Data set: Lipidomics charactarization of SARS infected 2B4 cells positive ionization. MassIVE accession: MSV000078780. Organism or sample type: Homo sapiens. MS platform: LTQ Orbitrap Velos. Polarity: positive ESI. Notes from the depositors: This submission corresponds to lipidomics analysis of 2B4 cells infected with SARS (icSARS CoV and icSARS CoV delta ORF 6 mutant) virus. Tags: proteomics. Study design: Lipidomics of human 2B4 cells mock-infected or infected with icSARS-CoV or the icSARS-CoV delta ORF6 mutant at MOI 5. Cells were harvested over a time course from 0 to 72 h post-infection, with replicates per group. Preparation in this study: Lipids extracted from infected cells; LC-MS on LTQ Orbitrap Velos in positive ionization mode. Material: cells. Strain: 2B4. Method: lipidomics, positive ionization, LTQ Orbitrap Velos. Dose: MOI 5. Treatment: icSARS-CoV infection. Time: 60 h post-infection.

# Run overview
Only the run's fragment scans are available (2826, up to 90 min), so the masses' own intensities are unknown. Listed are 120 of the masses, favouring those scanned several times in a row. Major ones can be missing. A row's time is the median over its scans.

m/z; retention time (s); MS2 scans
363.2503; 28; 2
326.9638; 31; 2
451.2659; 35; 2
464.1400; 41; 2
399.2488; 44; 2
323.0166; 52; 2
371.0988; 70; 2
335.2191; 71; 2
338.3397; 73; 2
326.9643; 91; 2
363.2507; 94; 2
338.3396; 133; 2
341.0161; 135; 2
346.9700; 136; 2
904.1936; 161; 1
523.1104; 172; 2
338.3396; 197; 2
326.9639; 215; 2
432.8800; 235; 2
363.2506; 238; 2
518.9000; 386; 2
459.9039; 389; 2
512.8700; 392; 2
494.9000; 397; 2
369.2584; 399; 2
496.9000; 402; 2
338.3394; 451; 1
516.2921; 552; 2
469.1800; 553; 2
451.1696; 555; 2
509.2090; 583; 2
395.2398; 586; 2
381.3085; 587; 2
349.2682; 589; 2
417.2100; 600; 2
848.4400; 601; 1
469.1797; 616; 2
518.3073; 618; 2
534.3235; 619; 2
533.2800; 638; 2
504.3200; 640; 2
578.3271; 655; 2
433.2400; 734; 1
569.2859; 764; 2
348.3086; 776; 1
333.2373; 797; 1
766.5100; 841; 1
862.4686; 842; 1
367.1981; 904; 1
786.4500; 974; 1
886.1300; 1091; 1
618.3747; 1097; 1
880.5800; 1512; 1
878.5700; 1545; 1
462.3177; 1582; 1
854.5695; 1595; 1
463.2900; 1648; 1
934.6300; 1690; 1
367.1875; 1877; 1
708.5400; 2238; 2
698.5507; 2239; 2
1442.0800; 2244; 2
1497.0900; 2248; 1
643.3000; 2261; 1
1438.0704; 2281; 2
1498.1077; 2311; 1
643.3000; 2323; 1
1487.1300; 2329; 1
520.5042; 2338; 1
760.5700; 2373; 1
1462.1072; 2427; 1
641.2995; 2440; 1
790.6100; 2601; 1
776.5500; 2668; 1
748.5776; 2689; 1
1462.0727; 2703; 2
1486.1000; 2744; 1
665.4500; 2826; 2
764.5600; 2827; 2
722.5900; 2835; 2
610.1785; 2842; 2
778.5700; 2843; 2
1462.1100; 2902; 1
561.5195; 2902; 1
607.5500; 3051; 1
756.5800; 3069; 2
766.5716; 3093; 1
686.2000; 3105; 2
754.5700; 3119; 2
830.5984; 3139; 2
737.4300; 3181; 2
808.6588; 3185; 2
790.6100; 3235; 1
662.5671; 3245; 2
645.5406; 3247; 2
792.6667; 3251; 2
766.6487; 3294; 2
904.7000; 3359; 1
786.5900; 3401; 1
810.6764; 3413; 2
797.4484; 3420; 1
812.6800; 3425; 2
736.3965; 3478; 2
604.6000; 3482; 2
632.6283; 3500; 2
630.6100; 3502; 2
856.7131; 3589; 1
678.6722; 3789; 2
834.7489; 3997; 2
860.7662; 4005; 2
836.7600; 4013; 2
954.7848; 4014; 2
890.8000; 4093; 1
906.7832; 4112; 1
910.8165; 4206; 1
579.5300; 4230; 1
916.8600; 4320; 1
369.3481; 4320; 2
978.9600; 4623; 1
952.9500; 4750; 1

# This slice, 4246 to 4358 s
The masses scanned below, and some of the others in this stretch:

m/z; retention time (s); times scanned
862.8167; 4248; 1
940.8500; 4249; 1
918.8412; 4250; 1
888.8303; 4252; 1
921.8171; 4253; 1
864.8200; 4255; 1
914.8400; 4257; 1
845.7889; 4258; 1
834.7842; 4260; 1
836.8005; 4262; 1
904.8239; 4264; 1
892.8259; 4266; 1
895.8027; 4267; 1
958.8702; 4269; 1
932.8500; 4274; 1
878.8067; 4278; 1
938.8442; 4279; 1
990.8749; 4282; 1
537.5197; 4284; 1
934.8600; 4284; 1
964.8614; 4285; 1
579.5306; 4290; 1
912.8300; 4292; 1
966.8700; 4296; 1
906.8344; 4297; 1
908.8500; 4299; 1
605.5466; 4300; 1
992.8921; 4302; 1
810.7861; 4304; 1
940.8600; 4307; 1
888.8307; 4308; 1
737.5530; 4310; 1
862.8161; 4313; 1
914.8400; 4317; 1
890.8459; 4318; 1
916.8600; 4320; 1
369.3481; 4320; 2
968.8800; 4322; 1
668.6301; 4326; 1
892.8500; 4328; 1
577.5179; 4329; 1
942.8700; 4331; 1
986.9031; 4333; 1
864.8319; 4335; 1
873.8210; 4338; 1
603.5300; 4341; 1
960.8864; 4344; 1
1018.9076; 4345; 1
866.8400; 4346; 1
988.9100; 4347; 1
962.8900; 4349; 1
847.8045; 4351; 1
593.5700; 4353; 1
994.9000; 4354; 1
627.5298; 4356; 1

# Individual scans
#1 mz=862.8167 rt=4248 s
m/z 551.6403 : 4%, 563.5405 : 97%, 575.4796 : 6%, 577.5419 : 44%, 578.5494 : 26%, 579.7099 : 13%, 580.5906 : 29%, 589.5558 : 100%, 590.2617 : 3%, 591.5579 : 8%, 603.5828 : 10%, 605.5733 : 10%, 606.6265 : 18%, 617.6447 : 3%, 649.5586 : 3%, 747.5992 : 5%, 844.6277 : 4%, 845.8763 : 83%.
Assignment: Ion formula C55H108NO5+; adduct and structure open. Likely class: Glycerolipids.
Peaks:
- m/z 563.5405 C37H71O3+
- m/z 578.5494 C37H72NO3+
- m/z 589.5558 C39H73O3+

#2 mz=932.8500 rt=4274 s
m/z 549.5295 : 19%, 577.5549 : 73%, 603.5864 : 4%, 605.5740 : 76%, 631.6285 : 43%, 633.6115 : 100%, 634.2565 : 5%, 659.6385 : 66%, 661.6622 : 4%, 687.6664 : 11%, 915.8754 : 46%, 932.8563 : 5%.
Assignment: Tentative composition C59H114NO6+.
Peaks:
- m/z 577.5549 C38H73O3+
- m/z 633.6115 C42H81O3+
- m/z 659.6385 C44H83O3+
- m/z 687.6664 C46H87O3+
- m/z 932.8563 C59H114NO6+ (precursor)

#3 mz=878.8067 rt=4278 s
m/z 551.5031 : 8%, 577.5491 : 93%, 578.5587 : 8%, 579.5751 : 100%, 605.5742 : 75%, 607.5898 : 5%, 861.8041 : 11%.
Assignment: Tentative composition C55H108NO6+. This scan alone may not settle the call.
Peaks:
- m/z 551.5031 C35H67O4+
- m/z 577.5491 C38H73O3+
- m/z 579.5751 C38H75O3+

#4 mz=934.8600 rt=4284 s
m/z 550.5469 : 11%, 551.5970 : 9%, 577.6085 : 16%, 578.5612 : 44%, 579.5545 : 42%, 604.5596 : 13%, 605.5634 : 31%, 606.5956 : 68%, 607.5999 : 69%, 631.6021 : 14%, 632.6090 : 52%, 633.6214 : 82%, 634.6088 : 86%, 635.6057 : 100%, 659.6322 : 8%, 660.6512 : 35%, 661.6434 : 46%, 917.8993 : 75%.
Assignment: Tentative composition C59H114NO6+. What was isolated is the M+2 isotope of that ion.

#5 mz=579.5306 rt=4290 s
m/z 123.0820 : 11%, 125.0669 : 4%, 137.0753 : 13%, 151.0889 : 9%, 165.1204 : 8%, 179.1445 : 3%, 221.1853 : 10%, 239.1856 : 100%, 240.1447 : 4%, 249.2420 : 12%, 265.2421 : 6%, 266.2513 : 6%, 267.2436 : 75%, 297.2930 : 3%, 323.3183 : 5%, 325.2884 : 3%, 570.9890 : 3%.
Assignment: Ion formula C37H71O4+; adduct and structure open. This scan alone may not settle the call.

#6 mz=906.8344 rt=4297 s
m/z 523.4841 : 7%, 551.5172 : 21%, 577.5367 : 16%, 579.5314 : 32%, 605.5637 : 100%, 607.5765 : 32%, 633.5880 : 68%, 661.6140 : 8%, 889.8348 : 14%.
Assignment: Tentative composition C57H112NO6+. This scan alone may not settle the call.

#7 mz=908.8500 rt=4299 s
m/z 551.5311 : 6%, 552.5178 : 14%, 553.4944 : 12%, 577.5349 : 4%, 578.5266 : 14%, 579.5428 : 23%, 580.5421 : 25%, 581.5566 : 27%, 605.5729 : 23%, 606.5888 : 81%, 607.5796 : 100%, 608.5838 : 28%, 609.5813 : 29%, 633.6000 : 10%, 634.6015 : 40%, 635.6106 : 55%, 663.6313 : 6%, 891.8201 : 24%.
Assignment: Tentative composition C57H112NO6+. What was isolated is the M+2 isotope of that ion.

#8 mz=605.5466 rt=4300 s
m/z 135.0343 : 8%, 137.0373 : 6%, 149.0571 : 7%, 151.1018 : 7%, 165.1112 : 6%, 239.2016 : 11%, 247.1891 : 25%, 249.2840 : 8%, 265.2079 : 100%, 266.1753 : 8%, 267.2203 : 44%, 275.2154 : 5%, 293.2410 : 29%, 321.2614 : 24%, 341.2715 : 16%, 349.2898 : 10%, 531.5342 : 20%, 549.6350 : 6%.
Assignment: Tentative composition C39H73O4+. This scan alone may not settle the call.

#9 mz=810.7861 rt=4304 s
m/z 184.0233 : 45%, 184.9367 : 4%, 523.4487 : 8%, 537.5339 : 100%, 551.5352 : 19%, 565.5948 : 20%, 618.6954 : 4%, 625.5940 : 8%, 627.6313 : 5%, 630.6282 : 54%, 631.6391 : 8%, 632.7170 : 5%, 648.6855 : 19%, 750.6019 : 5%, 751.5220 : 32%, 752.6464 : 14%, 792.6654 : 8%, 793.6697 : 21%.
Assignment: Tentative composition C51H104NO5+.

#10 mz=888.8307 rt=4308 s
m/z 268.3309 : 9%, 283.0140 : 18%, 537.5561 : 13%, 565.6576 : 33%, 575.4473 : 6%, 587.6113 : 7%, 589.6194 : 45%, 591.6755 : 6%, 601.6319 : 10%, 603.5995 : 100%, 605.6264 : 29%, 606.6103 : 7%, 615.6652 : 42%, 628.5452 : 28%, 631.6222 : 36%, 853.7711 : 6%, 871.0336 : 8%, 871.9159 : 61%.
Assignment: Tentative composition C57H110NO5+. This scan alone may not settle the call.
Peaks:
- m/z 537.5561 C36H73O2+
- m/z 587.6113 C41H79O+
- m/z 589.6194 C41H81O+
- m/z 591.6755 C42H87+
- m/z 601.6319 C42H81O+
- m/z 603.5995 C41H79O2+
- m/z 605.6264 C41H81O2+
- m/z 606.6103 C40H80NO2+

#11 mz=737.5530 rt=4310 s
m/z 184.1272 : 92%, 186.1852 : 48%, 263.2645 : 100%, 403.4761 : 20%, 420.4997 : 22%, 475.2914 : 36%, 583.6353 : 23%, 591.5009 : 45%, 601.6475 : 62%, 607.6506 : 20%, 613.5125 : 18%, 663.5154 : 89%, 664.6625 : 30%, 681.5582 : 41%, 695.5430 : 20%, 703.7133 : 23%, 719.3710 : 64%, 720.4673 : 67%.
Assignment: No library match. Formula: undetermined. Precursor loses C2H2O to 695.5430, C6H10O4 to 591.5009.

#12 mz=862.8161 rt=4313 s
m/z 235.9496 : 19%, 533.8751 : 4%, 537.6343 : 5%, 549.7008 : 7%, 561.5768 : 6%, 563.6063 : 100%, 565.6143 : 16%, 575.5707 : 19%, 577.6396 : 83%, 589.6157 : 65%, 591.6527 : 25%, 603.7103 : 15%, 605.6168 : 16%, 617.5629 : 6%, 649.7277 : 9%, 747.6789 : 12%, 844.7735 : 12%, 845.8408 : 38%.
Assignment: Tentative composition C55H108NO5+. This scan alone may not settle the call.
Peaks:
- m/z 563.6063 C39H79O+
- m/z 575.5707 C39H75O2+
- m/z 605.6168 C41H81O2+
- m/z 747.6789 C48H91O5+

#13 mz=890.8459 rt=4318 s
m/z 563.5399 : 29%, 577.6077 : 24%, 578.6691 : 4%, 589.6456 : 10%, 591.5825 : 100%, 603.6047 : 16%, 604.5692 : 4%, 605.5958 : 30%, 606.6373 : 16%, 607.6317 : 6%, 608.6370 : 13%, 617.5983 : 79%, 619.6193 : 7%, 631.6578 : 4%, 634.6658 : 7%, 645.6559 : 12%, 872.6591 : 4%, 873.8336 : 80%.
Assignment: Tentative composition C57H112NO5+. This scan alone may not settle the call.

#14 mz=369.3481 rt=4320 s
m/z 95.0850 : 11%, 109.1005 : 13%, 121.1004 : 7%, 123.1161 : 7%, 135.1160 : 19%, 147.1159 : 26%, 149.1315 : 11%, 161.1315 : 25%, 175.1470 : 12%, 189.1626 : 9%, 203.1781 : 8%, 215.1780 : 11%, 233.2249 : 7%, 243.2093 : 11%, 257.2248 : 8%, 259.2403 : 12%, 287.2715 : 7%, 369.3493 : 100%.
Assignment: Ion formula C27H45+; adduct and structure open. Likely class: Steroids and steroid derivatives.
Peaks:
- m/z 95.0850 C7H11+
- m/z 109.1005 C8H13+
- m/z 121.1004 C9H13+
- m/z 123.1161 C9H15+
- m/z 135.1160 C10H15+
- m/z 147.1159 C11H15+
- m/z 149.1315 C11H17+
- m/z 161.1315 C12H17+
- m/z 175.1470 C13H19+
- m/z 189.1626 C14H21+
- m/z 203.1781 C15H23+
- m/z 215.1780 C16H23+
- m/z 233.2249 C17H29+
- m/z 243.2093 C18H27+
- m/z 257.2248 C19H29+
- m/z 259.2403 C19H31+
- m/z 287.2715 C21H35+ loss of C6H10
- m/z 369.3493 C27H45+ (precursor)

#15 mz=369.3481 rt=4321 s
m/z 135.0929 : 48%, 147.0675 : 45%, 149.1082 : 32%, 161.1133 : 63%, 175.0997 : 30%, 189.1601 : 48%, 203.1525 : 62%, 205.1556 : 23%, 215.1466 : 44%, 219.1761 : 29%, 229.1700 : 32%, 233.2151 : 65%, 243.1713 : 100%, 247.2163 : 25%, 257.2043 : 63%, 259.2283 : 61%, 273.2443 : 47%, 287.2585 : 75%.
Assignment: Ion formula C27H45+; adduct and structure open. This scan alone may not settle the call. Much of the strong signal is not assigned to this ion.

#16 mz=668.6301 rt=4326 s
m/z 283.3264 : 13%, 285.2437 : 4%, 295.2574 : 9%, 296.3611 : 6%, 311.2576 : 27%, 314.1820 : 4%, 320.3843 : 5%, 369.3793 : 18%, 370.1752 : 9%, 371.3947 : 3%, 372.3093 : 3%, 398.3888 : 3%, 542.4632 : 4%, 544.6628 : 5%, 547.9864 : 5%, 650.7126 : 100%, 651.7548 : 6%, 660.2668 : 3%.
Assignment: Tentative composition C45H82NO2+. This scan alone may not settle the call. Much of the strong signal is not assigned to this ion.

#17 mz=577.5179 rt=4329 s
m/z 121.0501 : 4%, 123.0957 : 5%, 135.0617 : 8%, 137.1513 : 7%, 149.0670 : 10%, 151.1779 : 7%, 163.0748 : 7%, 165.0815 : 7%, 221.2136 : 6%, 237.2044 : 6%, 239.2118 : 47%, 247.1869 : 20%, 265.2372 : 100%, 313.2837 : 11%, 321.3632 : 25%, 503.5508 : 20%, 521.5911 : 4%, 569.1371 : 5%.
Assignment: Tentative composition C37H69O4+. This scan alone may not settle the call.

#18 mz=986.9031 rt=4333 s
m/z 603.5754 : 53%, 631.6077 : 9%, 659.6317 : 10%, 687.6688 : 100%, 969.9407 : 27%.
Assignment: Tentative composition C63H120NO6+.
Peaks:
- m/z 603.5754 C40H75O3+
- m/z 659.6317 C44H83O3+
- m/z 687.6688 C46H87O3+

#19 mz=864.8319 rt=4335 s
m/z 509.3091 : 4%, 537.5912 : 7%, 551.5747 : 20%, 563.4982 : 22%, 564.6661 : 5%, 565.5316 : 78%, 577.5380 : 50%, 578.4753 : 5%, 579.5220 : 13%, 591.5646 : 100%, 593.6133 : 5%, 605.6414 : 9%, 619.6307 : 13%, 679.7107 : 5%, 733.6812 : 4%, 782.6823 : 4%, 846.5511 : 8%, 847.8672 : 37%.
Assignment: Tentative composition C55H110NO5+. Likely class: Glycerolipids.
Peaks:
- m/z 537.5912 C37H77O+
- m/z 551.5747 C37H75O2+
- m/z 591.5646 C39H75O3+
- m/z 619.6307 C42H83O2+

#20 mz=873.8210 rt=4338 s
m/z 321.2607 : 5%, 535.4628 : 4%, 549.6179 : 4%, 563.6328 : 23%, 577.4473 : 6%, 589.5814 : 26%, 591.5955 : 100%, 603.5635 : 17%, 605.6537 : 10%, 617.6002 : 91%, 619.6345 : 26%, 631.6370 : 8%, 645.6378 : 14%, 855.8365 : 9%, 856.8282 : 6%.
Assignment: Tentative composition C57H109O5+. This scan alone may not settle the call.

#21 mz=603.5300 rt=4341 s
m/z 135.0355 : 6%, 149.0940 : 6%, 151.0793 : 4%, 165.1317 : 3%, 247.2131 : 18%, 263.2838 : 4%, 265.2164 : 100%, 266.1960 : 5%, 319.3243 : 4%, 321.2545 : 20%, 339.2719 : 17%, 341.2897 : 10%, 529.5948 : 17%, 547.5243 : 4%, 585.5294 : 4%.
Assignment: Tentative composition C39H71O4+. This scan alone may not settle the call.
Peaks:
- m/z 149.0940 C10H13O+
- m/z 265.2164 C17H29O2+
- m/z 321.2545 C24H33+

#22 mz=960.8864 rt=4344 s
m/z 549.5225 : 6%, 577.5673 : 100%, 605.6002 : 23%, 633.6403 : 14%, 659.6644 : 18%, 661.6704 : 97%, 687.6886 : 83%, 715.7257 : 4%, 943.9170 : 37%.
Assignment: Tentative composition C61H118NO6+. This scan alone may not settle the call.
Peaks:
- m/z 549.5225 C36H69O3+
- m/z 659.6644 C45H87O2+
- m/z 715.7257 C49H95O2+

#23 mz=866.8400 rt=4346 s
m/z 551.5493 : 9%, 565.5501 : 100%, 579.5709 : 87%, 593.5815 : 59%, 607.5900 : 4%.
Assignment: Tentative composition C55H110NO5+. What was isolated is the M+2 isotope of that ion.

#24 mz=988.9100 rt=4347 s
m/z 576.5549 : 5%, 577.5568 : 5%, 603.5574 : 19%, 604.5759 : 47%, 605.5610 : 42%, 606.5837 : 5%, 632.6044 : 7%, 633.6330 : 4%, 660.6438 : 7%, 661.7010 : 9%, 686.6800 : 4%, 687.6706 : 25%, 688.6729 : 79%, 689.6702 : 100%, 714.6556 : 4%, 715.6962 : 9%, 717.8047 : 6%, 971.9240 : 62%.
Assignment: Tentative composition C63H120NO6+.

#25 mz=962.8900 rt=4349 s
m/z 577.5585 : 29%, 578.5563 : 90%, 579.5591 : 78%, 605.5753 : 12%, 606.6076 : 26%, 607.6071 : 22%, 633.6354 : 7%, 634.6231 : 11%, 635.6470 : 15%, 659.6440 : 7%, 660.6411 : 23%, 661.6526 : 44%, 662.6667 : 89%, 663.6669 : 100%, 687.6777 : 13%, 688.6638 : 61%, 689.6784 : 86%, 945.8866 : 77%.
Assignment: Tentative composition C61H118NO6+. What was isolated is the M+2 isotope of that ion.

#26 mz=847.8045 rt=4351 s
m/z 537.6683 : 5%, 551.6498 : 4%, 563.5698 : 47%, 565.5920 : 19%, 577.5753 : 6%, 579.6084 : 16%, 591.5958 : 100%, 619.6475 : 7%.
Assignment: Tentative composition C55H107O5+. This ion alone may not settle the call.

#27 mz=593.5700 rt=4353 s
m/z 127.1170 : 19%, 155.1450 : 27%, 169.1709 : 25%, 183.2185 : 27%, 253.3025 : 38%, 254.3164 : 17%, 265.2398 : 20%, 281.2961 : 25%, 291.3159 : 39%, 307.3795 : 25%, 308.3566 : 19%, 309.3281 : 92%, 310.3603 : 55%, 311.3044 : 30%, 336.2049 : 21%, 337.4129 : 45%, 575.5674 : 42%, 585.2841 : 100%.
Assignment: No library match. Formula: undetermined. Small ions: 169.1709 C10H21N2+.

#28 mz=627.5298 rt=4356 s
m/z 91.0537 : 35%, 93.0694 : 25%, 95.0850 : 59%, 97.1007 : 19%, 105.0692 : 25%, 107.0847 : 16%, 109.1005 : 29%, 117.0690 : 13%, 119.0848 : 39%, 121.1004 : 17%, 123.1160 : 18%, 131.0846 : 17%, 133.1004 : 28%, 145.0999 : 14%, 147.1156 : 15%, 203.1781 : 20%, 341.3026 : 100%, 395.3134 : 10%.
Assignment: Ion C41H71O4+, likely [M+H-H2O]+ of C41H72O5; structure open.
Peaks:
- m/z 91.0537 C7H7+
- m/z 93.0694 C7H9+
- m/z 95.0850 C7H11+
- m/z 97.1007 C7H13+
- m/z 105.0692 C8H9+
- m/z 107.0847 C8H11+
- m/z 109.1005 C8H13+
- m/z 117.0690 C9H9+
- m/z 119.0848 C9H11+
- m/z 121.1004 C9H13+
- m/z 123.1160 C9H15+
- m/z 131.0846 C10H11+
- m/z 133.1004 C10H13+
- m/z 145.0999 C11H13+
- m/z 147.1156 C11H15+
- m/z 203.1781 C15H23+
- m/z 341.3026 C21H41O3+
- m/z 395.3134 C24H43O4+

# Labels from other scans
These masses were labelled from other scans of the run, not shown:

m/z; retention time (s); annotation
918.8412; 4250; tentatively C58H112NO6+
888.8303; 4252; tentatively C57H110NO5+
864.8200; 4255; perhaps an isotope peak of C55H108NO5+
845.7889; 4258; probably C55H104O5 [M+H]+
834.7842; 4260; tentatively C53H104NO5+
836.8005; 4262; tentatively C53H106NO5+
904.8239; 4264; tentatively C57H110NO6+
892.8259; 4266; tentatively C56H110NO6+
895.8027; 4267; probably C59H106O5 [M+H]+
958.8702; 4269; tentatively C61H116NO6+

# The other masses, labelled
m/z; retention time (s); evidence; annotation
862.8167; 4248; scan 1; C55H108NO5+
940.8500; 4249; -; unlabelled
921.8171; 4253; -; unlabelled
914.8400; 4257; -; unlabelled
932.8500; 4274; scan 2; tentatively C59H114NO6+
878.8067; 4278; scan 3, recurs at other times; tentatively C55H108NO6+ (perhaps background, or a peak's tail)
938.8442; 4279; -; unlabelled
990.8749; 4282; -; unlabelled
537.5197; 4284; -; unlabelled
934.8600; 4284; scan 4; perhaps an isotope peak of C59H114NO6+
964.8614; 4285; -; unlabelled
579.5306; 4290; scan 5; probably C37H71O4+
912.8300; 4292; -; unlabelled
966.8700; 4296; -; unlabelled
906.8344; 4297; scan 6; tentatively C57H112NO6+
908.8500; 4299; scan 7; perhaps an isotope peak of C57H112NO6+
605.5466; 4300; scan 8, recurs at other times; tentatively C39H73O4+ (perhaps background, or a peak's tail)
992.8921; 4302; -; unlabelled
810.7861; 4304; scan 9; tentatively C51H104NO5+
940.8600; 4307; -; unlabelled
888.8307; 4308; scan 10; tentatively C57H110NO5+
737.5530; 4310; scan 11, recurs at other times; unlabelled (perhaps background, or a peak's tail)
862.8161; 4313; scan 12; tentatively C55H108NO5+
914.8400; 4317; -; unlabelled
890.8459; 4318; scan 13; tentatively C57H112NO5+
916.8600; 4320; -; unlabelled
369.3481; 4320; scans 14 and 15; C27H45+
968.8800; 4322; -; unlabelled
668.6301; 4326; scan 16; tentatively C45H82NO2+ (the spectrum may be mixed)
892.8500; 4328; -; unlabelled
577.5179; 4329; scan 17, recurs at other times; tentatively C37H69O4+ (perhaps background, or a peak's tail)
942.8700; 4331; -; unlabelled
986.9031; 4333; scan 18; tentatively C63H120NO6+
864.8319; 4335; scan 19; tentatively C55H110NO5+
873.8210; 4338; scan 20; tentatively C57H109O5+
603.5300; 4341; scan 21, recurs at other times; tentatively C39H71O4+ (perhaps background, or a peak's tail)
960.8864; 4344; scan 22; tentatively C61H118NO6+
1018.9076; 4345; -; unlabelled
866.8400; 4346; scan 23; perhaps an isotope peak of C55H110NO5+
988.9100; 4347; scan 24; perhaps an isotope peak of C63H120NO6+
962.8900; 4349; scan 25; perhaps an isotope peak of C61H118NO6+
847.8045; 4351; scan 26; tentatively C55H107O5+
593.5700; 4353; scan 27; unlabelled
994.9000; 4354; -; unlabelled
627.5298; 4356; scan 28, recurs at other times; probably C41H72O5 [M+H-H2O]+ (perhaps background, or a peak's tail)